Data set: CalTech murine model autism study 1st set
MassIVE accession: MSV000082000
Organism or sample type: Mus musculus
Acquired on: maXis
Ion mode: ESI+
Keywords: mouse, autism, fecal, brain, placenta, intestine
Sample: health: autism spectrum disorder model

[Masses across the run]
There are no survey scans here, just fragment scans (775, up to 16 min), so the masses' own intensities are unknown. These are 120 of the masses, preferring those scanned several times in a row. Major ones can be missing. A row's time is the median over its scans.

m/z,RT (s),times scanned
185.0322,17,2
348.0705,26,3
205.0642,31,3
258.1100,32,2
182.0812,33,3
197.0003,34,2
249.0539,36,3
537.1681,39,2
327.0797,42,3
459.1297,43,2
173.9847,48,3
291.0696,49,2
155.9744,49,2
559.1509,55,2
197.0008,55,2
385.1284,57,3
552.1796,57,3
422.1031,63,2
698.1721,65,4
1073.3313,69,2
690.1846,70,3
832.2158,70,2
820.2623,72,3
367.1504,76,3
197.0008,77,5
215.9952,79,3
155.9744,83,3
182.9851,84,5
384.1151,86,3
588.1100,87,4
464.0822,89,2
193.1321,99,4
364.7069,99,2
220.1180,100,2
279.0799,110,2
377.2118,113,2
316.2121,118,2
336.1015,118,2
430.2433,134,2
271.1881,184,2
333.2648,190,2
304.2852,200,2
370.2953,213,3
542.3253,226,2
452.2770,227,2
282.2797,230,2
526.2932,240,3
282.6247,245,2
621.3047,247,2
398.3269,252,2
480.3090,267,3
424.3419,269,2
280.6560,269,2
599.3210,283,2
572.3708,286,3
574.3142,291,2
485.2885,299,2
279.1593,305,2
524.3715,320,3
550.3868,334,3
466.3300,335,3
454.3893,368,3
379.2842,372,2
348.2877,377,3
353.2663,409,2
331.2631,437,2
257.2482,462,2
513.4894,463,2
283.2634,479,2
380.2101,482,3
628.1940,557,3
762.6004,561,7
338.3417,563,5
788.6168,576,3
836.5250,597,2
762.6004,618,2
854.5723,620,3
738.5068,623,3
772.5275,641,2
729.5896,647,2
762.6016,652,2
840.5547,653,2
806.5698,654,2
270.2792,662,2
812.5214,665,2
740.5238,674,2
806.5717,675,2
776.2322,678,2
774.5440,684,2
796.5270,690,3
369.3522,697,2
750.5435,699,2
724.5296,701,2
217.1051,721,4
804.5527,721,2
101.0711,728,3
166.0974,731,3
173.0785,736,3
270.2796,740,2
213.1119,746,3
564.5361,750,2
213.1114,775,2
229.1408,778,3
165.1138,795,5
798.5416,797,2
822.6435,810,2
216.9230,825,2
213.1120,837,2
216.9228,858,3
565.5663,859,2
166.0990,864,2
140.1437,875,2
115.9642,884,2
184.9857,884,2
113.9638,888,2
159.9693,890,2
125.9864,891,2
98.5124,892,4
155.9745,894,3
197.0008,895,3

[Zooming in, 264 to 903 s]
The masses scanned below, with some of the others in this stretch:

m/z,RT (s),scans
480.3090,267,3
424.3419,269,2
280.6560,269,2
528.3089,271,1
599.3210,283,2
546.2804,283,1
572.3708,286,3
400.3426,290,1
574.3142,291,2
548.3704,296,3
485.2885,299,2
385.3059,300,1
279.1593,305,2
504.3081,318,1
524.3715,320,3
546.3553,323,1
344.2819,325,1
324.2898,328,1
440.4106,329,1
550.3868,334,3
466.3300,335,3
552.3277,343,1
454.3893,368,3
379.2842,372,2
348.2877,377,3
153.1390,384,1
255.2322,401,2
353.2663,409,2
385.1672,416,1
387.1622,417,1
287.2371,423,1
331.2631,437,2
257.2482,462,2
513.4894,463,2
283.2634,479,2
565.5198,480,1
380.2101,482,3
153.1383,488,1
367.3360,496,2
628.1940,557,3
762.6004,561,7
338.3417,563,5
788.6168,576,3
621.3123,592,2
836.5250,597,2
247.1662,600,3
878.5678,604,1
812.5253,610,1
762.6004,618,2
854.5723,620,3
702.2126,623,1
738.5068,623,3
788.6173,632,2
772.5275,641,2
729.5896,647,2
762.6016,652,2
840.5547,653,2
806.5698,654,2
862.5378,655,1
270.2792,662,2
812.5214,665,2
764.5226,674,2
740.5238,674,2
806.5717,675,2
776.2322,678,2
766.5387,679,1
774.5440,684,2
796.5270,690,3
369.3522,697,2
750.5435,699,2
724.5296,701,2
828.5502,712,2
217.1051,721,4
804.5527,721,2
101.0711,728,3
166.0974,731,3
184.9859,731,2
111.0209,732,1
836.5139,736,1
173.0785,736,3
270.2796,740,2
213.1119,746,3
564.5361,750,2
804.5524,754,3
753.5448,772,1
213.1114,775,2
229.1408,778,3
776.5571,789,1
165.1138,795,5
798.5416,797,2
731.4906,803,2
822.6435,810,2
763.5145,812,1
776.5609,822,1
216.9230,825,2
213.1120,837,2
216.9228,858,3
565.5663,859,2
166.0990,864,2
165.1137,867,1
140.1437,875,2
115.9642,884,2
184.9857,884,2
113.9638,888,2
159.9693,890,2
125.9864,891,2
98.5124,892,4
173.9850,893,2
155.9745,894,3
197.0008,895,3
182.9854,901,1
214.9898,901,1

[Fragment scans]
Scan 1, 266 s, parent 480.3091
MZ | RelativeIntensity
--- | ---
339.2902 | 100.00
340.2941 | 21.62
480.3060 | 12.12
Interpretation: Fragments are those of a lysophosphatidylethanolamine. Mass fits LPE 18:1, C23H46NO7P, as [M+H]+.
Fragment ions: m/z 339.2902 C21H39O3+ (loss of C2H8NO4P) | m/z 480.3060 C23H47NO7P+ (precursor)

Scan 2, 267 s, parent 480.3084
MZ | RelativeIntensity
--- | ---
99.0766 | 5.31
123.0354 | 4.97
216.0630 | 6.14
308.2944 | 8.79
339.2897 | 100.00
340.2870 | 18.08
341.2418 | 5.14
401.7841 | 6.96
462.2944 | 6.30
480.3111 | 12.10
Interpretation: Level 3: LPE 18:1 | C23H46NO7P | [M+H]+.
Fragment ions: m/z 216.0630 C5H15NO6P+ | m/z 308.2944 C20H38NO+ (loss of C3H9O6P) | m/z 339.2897 C21H39O3+ (loss of C2H8NO4P) | m/z 341.2418 C16H38O5P+ (loss of C7H9NO2) | m/z 462.2944 C23H45NO6P+ (loss of H2O) | m/z 480.3111 C23H47NO7P+ (precursor)

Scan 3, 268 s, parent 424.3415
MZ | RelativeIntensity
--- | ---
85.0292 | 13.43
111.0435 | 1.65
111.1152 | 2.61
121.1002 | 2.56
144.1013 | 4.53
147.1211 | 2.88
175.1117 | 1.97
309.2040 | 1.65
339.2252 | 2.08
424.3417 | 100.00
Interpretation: Ion formula C25H46NO4+; adduct and structure open. Confidence 0.91. Likely class: Fatty Acyls.
Fragment ions: m/z 85.0292 C4H5O2+ | m/z 111.0435 C6H7O2+ | m/z 121.1002 C9H13+ | m/z 144.1013 C7H14NO2+ | m/z 175.1117 C12H15O+ | m/z 309.2040 C18H29O4+ (loss of C7H17N) | m/z 424.3417 C25H46NO4+ (precursor)

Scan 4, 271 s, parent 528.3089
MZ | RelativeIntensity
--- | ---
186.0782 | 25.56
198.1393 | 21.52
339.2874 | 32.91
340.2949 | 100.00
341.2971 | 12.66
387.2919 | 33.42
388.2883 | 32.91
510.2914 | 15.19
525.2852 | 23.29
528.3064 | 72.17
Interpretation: Level 3: LPE 22:5 | C27H46NO7P | [M+H]+.
Fragment ions: m/z 339.2874 C21H39O3+ (loss of C6H8NO4P) | m/z 528.3064 C27H47NO7P+ (precursor)

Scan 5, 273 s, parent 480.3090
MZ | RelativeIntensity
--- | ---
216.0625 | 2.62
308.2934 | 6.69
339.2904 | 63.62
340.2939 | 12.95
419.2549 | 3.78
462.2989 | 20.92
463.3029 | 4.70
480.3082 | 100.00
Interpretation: Fragments are those of a lysophosphatidylethanolamine. Mass fits LPE 18:1, C23H46NO7P, as [M+H]+.
Fragment ions: m/z 216.0625 C5H15NO6P+ | m/z 308.2934 C20H38NO+ (loss of C3H9O6P) | m/z 339.2904 C21H39O3+ (loss of C2H8NO4P) | m/z 419.2549 C21H40O6P+ (loss of C2H7NO) | m/z 462.2989 C23H45NO6P+ (loss of H2O) | m/z 480.3082 C23H47NO7P+ (precursor)

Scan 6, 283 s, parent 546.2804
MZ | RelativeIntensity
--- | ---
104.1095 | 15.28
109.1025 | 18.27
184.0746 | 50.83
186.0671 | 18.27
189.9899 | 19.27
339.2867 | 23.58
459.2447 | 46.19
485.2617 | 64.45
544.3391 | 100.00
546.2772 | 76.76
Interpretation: Ion formula C24H46NNaO9P+; adduct and structure open. Another ion of the same compound would help confirm this.

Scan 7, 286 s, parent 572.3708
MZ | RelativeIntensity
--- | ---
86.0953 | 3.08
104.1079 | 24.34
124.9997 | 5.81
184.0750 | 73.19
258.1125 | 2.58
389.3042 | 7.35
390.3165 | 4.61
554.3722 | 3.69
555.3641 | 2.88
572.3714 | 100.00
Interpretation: [M+H]+ of LPC 22:4, C30H54NO7P. Confidence 0.96.
Fragment ions: m/z 86.0953 C5H12N+ | m/z 124.9997 C2H6O4P+ | m/z 184.0750 C12H10NO+ | m/z 389.3042 C25H41O3+ (loss of C5H14NO4P) | m/z 390.3165 C28H40N+ | m/z 572.3714 C30H55NO7P+ (precursor)

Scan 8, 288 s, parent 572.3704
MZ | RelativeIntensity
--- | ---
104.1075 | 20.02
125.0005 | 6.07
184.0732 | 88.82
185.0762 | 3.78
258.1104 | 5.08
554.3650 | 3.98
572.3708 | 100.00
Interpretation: LPC 22:4, C30H54NO7P, [M+H]+; lysophosphatidylcholine by its class-specific fragments.
Fragment ions: m/z 104.1075 C5H14NO+ | m/z 125.0005 C2H6O4P+ | m/z 184.0732 C5H15NO4P+ | m/z 572.3708 C30H55NO7P+ (precursor)

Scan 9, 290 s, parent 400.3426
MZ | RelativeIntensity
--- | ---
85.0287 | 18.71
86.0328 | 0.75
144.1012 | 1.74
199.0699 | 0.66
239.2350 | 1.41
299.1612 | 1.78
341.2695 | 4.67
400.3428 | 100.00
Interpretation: [M+H]+ of CAR 16:0, C23H45NO4 (rule-based lipid annotation). The spectrum gives chain length, not branching or attachment site.
Fragment ions: m/z 85.0287 C4H5O2+ | m/z 144.1012 C7H14NO2+ | m/z 239.2350 C16H31O+ (loss of C7H15NO3) | m/z 341.2695 C20H37O4+ (loss of C3H9N) | m/z 400.3428 C23H46NO4+ (precursor)

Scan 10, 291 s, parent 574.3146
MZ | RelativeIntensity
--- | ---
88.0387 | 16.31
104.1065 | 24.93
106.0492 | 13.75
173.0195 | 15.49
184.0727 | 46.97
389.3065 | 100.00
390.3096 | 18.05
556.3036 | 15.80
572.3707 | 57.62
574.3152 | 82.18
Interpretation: [M+H]+ of LPS 22:4, C28H48NO9P. Confidence 0.92.
Fragment ions: m/z 88.0387 C3H6NO2+ | m/z 104.1065 C5H14NO+ | m/z 106.0492 C3H8NO3+ | m/z 173.0195 C3H10O6P+ | m/z 184.0727 C5H15NO4P+ | m/z 389.3065 C25H41O3+ (loss of C3H8NO6P) | m/z 556.3036 C28H47NO8P+ (loss of H2O) | m/z 574.3152 C28H49NO9P+ (precursor)

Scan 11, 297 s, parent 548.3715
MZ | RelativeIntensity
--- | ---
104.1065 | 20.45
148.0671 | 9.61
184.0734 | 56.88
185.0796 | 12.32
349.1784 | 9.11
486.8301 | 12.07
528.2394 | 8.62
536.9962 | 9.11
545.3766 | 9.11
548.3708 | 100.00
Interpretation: LPC 20:2, C28H54NO7P, [M+H]+; lysophosphatidylcholine by its class-specific fragments.
Fragment ions: m/z 104.1065 C5H14NO+ | m/z 184.0734 C5H15NO4P+ | m/z 349.1784 C16H30O6P+ (loss of C12H25NO) | m/z 548.3708 C28H55NO7P+ (precursor)

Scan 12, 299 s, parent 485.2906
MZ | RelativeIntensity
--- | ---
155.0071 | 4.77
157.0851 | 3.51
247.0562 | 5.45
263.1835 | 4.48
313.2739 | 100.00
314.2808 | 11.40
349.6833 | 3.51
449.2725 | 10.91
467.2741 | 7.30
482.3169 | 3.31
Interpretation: [M+H]+ of LPG 16:0, C22H45O9P. Confidence 0.93.
Fragment ions: m/z 247.0562 C6H16O8P+ | m/z 263.1835 C13H27O5+ | m/z 313.2739 C19H37O3+ (loss of C3H9O6P) | m/z 467.2741 C22H44O8P+ (loss of H2O)

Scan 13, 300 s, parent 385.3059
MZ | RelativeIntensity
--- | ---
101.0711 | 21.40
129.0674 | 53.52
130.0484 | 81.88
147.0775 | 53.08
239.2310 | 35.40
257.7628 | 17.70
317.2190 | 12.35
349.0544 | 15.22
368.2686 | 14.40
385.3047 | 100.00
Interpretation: Likely Gln-C16:0, CCCCCCCCCCCCCCCC(=O)NC(CCC(N)=O)C(=O)O or a close isomer (C21H40N2O4, [M+H]+).

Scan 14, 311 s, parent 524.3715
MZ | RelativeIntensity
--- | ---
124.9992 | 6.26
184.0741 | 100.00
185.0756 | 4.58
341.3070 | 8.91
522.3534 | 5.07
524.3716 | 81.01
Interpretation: Ion formula C26H55NO7P+; adduct and structure open. Confidence 1.00. Likely class: Glycerophospholipids.
Fragment ions: m/z 124.9992 C2H6O4P+ | m/z 524.3716 C26H55NO7P+ (precursor)

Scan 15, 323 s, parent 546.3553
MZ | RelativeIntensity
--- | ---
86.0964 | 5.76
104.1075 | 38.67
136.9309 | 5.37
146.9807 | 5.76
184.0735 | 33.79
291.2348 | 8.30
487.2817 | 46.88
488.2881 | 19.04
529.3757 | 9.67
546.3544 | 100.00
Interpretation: Best ion formula, uncertain: C26H54NNaO7P+. Confidence 0.84. Likely class: Glycerophospholipids.
Fragment ions: m/z 86.0964 C5H12N+ | m/z 104.1075 C5H14NO+ | m/z 146.9807 C2H5NaO4P+ | m/z 546.3544 C26H54NNaO7P+ (precursor)

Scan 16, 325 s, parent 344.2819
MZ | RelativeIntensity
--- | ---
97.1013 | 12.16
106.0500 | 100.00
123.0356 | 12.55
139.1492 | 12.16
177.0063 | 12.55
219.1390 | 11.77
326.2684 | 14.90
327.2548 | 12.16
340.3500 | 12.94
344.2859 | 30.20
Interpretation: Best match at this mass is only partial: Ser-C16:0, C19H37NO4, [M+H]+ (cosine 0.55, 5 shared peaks). Precursor loses NH3 to 327.2548. Fragments with one fitting formula: 106.0500 C3H8NO3+, 97.1013 C7H13+.

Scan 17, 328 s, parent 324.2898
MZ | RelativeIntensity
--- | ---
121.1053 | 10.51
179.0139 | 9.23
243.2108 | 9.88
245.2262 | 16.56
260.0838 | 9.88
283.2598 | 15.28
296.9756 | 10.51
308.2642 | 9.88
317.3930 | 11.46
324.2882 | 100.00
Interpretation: Best ion formula, uncertain: C20H38NO2+.

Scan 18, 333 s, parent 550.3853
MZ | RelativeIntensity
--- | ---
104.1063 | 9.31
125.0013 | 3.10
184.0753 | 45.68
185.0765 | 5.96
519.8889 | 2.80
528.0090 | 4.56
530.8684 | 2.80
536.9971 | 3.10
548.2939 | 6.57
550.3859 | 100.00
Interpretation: Ion C28H57NO7P+, likely [M+H]+ of C28H56NO7P; structure open. Confidence 0.98. Likely class: Glycerophospholipids.
Fragment ions: m/z 104.1063 C5H14NO+ | m/z 184.0753 C12H10NO+ | m/z 550.3859 C28H57NO7P+ (precursor)

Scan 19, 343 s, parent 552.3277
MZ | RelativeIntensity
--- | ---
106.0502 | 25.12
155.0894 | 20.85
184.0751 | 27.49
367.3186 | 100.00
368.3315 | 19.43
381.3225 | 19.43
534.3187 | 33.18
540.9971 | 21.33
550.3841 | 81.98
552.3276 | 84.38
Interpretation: Tentatively the lipid LPS 20:1 (C26H50NO9P, [M+H]+).

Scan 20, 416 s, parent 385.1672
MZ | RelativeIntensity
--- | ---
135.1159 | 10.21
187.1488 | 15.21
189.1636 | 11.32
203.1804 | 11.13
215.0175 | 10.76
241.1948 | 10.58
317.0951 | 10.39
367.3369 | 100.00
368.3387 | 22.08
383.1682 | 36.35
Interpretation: Fragments with one fitting formula: 135.1159 C10H15+.

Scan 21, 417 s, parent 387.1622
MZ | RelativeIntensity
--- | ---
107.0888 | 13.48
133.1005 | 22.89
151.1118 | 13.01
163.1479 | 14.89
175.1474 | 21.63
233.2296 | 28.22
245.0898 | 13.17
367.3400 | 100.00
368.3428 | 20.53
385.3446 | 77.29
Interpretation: Fragments with one fitting formula: 163.1479 C12H19+, 151.1118 C10H15O+, 133.1005 C10H13+.

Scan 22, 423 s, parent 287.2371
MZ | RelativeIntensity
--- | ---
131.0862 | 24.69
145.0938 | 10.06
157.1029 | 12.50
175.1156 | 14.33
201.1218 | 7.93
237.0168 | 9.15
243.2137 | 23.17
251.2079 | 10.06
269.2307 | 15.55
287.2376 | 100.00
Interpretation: Ion C20H31O+, likely [M+H]+ of C20H30O; structure open.

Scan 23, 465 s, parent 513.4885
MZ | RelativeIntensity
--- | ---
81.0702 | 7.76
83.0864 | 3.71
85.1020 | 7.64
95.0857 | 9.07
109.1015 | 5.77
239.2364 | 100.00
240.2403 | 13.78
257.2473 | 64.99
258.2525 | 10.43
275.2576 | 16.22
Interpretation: Ion formula C32H65O4+; adduct and structure open. Confidence 1.00. Likely class: Fatty Acyls.
Fragment ions: m/z 81.0702 C6H9+ | m/z 85.1020 C6H13+ | m/z 95.0857 C7H11+ | m/z 109.1015 C8H13+ | m/z 239.2364 C16H31O+ | m/z 257.2473 C16H33O2+ | m/z 275.2576 C16H35O3+

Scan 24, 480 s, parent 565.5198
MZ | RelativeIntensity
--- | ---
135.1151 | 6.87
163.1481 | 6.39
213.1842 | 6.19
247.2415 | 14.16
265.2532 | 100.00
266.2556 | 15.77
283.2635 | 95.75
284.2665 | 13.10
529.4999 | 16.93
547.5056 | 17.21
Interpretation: Ion formula C36H69O4+; adduct and structure open. Confidence 1.00.
Fragment ions: m/z 163.1481 C12H19+ | m/z 213.1842 C13H25O2+ | m/z 247.2415 C18H31+ | m/z 265.2532 C18H33O+ | m/z 283.2635 C18H35O2+ | m/z 529.4999 C36H65O2+ (loss of 2 H2O) | m/z 547.5056 C36H67O3+ (loss of H2O)

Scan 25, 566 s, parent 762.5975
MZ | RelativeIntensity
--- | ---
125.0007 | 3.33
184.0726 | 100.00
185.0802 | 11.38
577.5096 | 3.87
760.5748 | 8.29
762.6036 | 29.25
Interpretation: phosphatidylcholine; PC 34:0; C42H84NO8P; [M+H]+.
Fragment ions: m/z 184.0726 C5H15NO4P+ | m/z 185.0802 C9H13O4+ | m/z 762.6036 C42H85NO8P+ (precursor)

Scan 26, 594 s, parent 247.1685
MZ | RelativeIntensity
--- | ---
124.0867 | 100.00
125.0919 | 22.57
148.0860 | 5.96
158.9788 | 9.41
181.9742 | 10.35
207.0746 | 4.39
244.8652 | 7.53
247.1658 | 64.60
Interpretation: The ion at 124.0867 would be the monomer if this is a proton-bound dimer. Candidate ion formulas, none certain: C16H23O2+, score 0.32.

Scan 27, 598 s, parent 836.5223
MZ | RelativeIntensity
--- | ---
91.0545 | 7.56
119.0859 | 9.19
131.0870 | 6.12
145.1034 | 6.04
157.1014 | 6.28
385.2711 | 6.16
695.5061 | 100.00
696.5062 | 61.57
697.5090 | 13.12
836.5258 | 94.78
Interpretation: phosphatidylethanolamine; PE 44:12; C49H74NO8P; [M+H]+.
Fragment ions: m/z 91.0545 C7H7+ | m/z 119.0859 C9H11+ | m/z 157.1014 C12H13+ | m/z 695.5061 C47H67O4+ (loss of C2H8NO4P) | m/z 836.5258 C49H75NO8P+ (precursor)

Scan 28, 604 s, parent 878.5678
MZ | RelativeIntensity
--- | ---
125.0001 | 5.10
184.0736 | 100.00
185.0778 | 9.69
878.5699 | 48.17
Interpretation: Lipid: PC 44:12 (C52H80NO8P, [M+H]+).
Fragment ions: m/z 125.0001 C2H6O4P+ | m/z 878.5699 C52H81NO8P+ (precursor)

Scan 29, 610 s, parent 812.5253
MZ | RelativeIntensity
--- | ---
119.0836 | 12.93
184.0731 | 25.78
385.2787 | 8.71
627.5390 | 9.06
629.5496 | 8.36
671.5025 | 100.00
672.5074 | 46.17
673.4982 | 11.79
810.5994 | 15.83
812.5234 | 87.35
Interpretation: Ion formula C47H75NO8P+; adduct and structure open. Confidence 0.99. Likely class: Glycerophospholipids.
Fragment ions: m/z 184.0731 C5H15NO4P+ | m/z 671.5025 C45H67O4+ (loss of C2H8NO4P) | m/z 812.5234 C47H75NO8P+ (precursor)

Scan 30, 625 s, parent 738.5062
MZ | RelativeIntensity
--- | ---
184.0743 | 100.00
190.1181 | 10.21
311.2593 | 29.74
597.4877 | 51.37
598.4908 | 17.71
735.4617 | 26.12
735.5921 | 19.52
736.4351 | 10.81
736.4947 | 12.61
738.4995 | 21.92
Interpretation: Ion formula C41H73NO8P+; adduct and structure open. Confidence 0.93. Likely class: Glycerophospholipids.
Fragment ions: m/z 311.2593 C22H33N+• | m/z 597.4877 C39H65O4+ (loss of C2H8NO4P)

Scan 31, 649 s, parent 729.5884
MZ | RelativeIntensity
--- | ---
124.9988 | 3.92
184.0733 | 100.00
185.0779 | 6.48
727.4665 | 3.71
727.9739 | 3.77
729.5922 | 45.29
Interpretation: Level 3: SM 36:2;O2 | C41H81N2O6P | [M+H]+. Sum composition; the individual chains are not resolved.
Fragment ions: m/z 184.0733 C5H15NO4P+ | m/z 729.5922 C41H82N2O6P+ (precursor)

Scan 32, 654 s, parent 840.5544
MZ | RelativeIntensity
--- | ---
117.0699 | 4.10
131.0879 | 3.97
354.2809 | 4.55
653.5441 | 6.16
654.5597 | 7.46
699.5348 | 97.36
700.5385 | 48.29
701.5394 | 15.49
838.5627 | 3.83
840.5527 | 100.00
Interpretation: Lipid: PE 44:10 (C49H78NO8P, [M+H]+).
Fragment ions: m/z 117.0699 C9H9+ | m/z 699.5348 C47H71O4+ (loss of C2H8NO4P) | m/z 840.5527 C49H79NO8P+ (precursor)

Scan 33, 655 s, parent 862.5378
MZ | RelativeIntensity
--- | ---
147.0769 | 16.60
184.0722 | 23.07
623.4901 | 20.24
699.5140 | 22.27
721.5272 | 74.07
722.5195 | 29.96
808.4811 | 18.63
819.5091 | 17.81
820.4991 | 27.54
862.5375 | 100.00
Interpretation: Appears at about the same time as scan 32, and together they fit one molecule, C49H78NO8P, as [M+H]+ there and [M+Na]+ here. Probably PE 44:10, C49H78NO8P, as [M+Na]+. Another ion of the same compound would help confirm this. Confidence 0.87.
Fragment ions: m/z 147.0769 C8H12NaO+ | m/z 808.4811 C45H72NNaO8P+ (loss of C4H6) | m/z 819.5091 C47H75NNaO7P+• | m/z 820.4991 C47H74NaO8P+• | m/z 862.5375 C49H78NNaO8P+ (precursor)

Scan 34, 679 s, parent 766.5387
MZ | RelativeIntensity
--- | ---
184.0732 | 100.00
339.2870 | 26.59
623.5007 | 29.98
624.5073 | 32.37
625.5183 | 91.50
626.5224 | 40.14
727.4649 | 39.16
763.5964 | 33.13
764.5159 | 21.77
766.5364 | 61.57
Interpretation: Ion formula C43H77NO8P+; adduct and structure open. Confidence 0.98. Likely class: Glycerophospholipids.
Fragment ions: m/z 184.0732 C5H15NO4P+ | m/z 339.2870 C21H39O3+ | m/z 624.5073 C37H71NO4P+ (loss of C6H6O4) | m/z 625.5183 C41H69O4+ (loss of C2H8NO4P) | m/z 766.5364 C43H77NO8P+ (precursor)

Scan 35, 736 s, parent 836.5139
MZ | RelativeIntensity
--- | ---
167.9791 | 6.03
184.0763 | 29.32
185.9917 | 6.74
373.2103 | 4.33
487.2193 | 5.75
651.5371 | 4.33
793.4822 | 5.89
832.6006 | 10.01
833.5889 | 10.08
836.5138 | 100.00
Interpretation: Best ion formula, uncertain: C47H76NNaO8P+. Another ion of the same compound would help confirm this. Confidence 0.52.
Fragment ions: m/z 184.0763 C12H10NO+ | m/z 185.9917 C4H6NNaO4P+ | m/z 836.5138 C47H76NNaO8P+ (precursor)

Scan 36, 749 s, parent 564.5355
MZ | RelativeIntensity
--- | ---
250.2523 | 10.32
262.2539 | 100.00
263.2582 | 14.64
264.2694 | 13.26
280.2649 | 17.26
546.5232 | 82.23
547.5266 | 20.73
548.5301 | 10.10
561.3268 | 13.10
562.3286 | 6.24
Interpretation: Ion C36H70NO3+, likely [M+H]+ of C36H69NO3; structure open. Confidence 0.98. Likely class: Sphingolipids.
Fragment ions: m/z 250.2523 C17H32N+ | m/z 262.2539 C18H32N+ | m/z 264.2694 C18H34N+ | m/z 546.5232 C36H68NO2+ (loss of H2O)

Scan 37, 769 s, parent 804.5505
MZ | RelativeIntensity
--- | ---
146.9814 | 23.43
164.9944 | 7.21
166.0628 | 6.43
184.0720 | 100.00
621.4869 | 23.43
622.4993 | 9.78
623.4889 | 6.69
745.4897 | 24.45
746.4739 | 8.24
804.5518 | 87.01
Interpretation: Ion C46H79NO8P+, likely [M+H]+ of C46H78NO8P; structure open. Confidence 0.90. Likely class: Glycerophospholipids.
Fragment ions: m/z 164.9944 C4H6O5P+ | m/z 166.0628 C5H13NO3P+ | m/z 184.0720 C5H15NO4P+ | m/z 746.4739 C42H69NO8P+ (loss of C4H10) | m/z 804.5518 C46H79NO8P+ (precursor)

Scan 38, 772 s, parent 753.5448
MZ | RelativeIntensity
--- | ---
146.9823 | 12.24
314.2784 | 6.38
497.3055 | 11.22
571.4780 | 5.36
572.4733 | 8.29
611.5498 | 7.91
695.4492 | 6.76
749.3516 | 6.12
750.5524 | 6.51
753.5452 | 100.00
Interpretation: Unassigned.

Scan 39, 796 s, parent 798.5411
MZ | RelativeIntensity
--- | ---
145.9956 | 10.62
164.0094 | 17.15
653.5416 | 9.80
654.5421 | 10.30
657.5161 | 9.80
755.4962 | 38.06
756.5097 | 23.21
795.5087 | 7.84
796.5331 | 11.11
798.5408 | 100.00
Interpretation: Best ion formula, uncertain: C45H78NNaO7P+. Another ion of the same compound would help confirm this.

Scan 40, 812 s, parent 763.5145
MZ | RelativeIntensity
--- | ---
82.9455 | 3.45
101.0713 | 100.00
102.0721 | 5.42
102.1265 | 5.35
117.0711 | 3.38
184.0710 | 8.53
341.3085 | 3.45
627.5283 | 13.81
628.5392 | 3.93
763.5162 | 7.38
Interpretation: Fragments with one fitting formula: 102.1265 C6H16N+, 101.0713 C4H9N2O+.

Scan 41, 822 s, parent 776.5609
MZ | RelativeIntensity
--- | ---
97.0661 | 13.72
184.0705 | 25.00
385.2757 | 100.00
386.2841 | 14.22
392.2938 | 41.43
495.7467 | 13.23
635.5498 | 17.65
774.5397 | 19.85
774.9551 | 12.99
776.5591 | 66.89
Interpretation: Best ion formula, uncertain: C45H79NO7P+. Confidence 0.78. Likely class: Glycerophospholipids.
Fragment ions: m/z 385.2757 C28H35N+• | m/z 386.2841 C28H36N+ | m/z 635.5498 C40H76O3P+ (loss of C5H3NO4) | m/z 776.5591 C45H79NO7P+ (precursor)

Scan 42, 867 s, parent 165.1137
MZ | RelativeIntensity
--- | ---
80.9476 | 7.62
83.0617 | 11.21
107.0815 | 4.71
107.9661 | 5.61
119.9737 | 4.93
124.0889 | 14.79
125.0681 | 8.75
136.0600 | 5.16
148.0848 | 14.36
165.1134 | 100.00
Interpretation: Best ion formula, uncertain: C8H13N4+. A better scan would help confirm this.

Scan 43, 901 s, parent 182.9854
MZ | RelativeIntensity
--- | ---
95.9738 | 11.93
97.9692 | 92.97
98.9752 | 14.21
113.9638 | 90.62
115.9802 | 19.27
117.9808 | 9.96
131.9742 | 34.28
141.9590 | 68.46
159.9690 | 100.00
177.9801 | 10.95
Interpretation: Reads as inorganic or metal-containing ion. Confidence 0.80.

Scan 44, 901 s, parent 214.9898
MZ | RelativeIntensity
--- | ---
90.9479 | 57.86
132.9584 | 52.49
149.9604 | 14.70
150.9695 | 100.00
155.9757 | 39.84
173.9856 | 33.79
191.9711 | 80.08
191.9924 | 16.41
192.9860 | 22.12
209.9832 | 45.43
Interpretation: Reads as inorganic or metal-containing ion. Confidence 0.80.

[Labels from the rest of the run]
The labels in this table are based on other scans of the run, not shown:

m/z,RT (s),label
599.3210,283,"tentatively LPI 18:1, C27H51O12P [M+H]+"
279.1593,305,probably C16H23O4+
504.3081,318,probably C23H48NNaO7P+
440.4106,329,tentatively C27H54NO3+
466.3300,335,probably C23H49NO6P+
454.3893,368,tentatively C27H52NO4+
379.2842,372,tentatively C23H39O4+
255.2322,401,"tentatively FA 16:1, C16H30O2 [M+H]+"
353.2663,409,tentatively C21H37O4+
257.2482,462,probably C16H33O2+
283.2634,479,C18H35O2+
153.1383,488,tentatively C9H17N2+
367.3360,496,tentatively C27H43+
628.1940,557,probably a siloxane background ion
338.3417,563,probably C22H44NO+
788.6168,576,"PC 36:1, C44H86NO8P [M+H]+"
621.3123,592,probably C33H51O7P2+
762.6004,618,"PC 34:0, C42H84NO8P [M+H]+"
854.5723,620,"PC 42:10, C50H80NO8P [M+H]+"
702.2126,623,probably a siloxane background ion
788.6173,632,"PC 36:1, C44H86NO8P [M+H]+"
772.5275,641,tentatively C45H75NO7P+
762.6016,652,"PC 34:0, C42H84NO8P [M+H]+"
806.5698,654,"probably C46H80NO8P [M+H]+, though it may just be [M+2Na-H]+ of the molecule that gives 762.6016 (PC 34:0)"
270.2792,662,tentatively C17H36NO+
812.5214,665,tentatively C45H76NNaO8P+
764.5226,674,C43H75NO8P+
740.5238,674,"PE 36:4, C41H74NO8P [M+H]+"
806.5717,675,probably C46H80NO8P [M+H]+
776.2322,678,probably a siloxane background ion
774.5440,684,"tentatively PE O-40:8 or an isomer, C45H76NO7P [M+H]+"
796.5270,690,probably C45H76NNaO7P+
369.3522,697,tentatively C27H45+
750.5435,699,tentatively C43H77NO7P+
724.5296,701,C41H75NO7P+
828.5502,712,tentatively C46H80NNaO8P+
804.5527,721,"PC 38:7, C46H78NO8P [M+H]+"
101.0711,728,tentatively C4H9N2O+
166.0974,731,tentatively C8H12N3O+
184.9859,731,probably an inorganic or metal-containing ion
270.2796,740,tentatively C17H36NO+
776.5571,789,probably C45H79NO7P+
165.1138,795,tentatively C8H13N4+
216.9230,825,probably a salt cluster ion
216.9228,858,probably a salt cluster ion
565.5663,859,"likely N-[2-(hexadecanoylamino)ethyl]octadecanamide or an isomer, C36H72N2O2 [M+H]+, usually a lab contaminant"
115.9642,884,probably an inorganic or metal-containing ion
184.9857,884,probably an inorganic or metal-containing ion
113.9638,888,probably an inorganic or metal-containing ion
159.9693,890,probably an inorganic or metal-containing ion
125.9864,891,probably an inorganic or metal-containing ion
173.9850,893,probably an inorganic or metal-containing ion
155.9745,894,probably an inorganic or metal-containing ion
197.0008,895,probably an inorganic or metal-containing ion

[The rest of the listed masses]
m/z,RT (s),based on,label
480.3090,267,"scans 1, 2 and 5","LPE 18:1, C23H46NO7P [M+H]+"
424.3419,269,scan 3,C25H46NO4+
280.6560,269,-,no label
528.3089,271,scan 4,"LPE 22:5, C27H46NO7P [M+H]+"
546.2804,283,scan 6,probably C24H46NNaO9P+
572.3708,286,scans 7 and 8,"LPC 22:4, C30H54NO7P [M+H]+"
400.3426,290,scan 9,"CAR 16:0, C23H45NO4 [M+H]+"
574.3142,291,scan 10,"LPS 22:4, C28H48NO9P [M+H]+"
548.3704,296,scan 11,"LPC 20:2, C28H54NO7P [M+H]+"
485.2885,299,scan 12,"LPG 16:0, C22H45O9P [M+H]+"
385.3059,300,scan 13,"likely Gln-C16:0 or an isomer, C21H40N2O4 [M+H]+"
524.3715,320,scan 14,C26H55NO7P+
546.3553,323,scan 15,tentatively C26H54NNaO7P+
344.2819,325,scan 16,no label
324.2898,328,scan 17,tentatively C20H38NO2+
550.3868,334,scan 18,probably C28H56NO7P [M+H]+
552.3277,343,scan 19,"tentatively LPS 20:1, C26H50NO9P [M+H]+"
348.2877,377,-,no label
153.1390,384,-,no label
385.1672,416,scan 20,no label
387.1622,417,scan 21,no label
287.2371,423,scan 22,probably C20H30O [M+H]+
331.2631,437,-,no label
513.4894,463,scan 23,C32H65O4+
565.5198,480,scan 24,C36H69O4+
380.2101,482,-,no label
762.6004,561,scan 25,"PC 34:0, C42H84NO8P [M+H]+"
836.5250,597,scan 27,"PE 44:12, C49H74NO8P [M+H]+"
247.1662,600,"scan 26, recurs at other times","no label (perhaps background, or a peak's tail)"
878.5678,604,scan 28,"PC 44:12, C52H80NO8P [M+H]+"
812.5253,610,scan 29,C47H75NO8P+
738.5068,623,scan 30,C41H73NO8P+
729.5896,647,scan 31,"SM 36:2;O2, C41H81N2O6P [M+H]+"
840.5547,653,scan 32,"PE 44:10, C49H78NO8P [M+H]+"
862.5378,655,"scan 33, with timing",probably [M+Na]+ of the molecule that gives 840.5547 (PE 44:10)
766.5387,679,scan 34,C43H77NO8P+
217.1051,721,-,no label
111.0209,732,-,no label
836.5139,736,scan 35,tentatively C47H76NNaO8P+
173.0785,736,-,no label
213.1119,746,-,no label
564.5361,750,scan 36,probably C36H69NO3 [M+H]+
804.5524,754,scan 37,probably C46H78NO8P [M+H]+
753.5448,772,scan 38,no label
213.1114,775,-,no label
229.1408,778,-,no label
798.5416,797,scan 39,tentatively C45H78NNaO7P+
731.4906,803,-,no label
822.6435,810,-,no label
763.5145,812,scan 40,no label
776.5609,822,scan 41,tentatively C45H79NO7P+
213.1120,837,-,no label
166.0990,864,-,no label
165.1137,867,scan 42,tentatively C8H13N4+
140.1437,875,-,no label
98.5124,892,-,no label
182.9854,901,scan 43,probably an inorganic or metal-containing ion
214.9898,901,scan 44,probably an inorganic or metal-containing ion

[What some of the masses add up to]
- At 653 s, 2 masses probably come from one molecule, PE 44:10 (C49H78NO8P): 840.5547 [M+H]+ and 862.5378 [M+Na]+.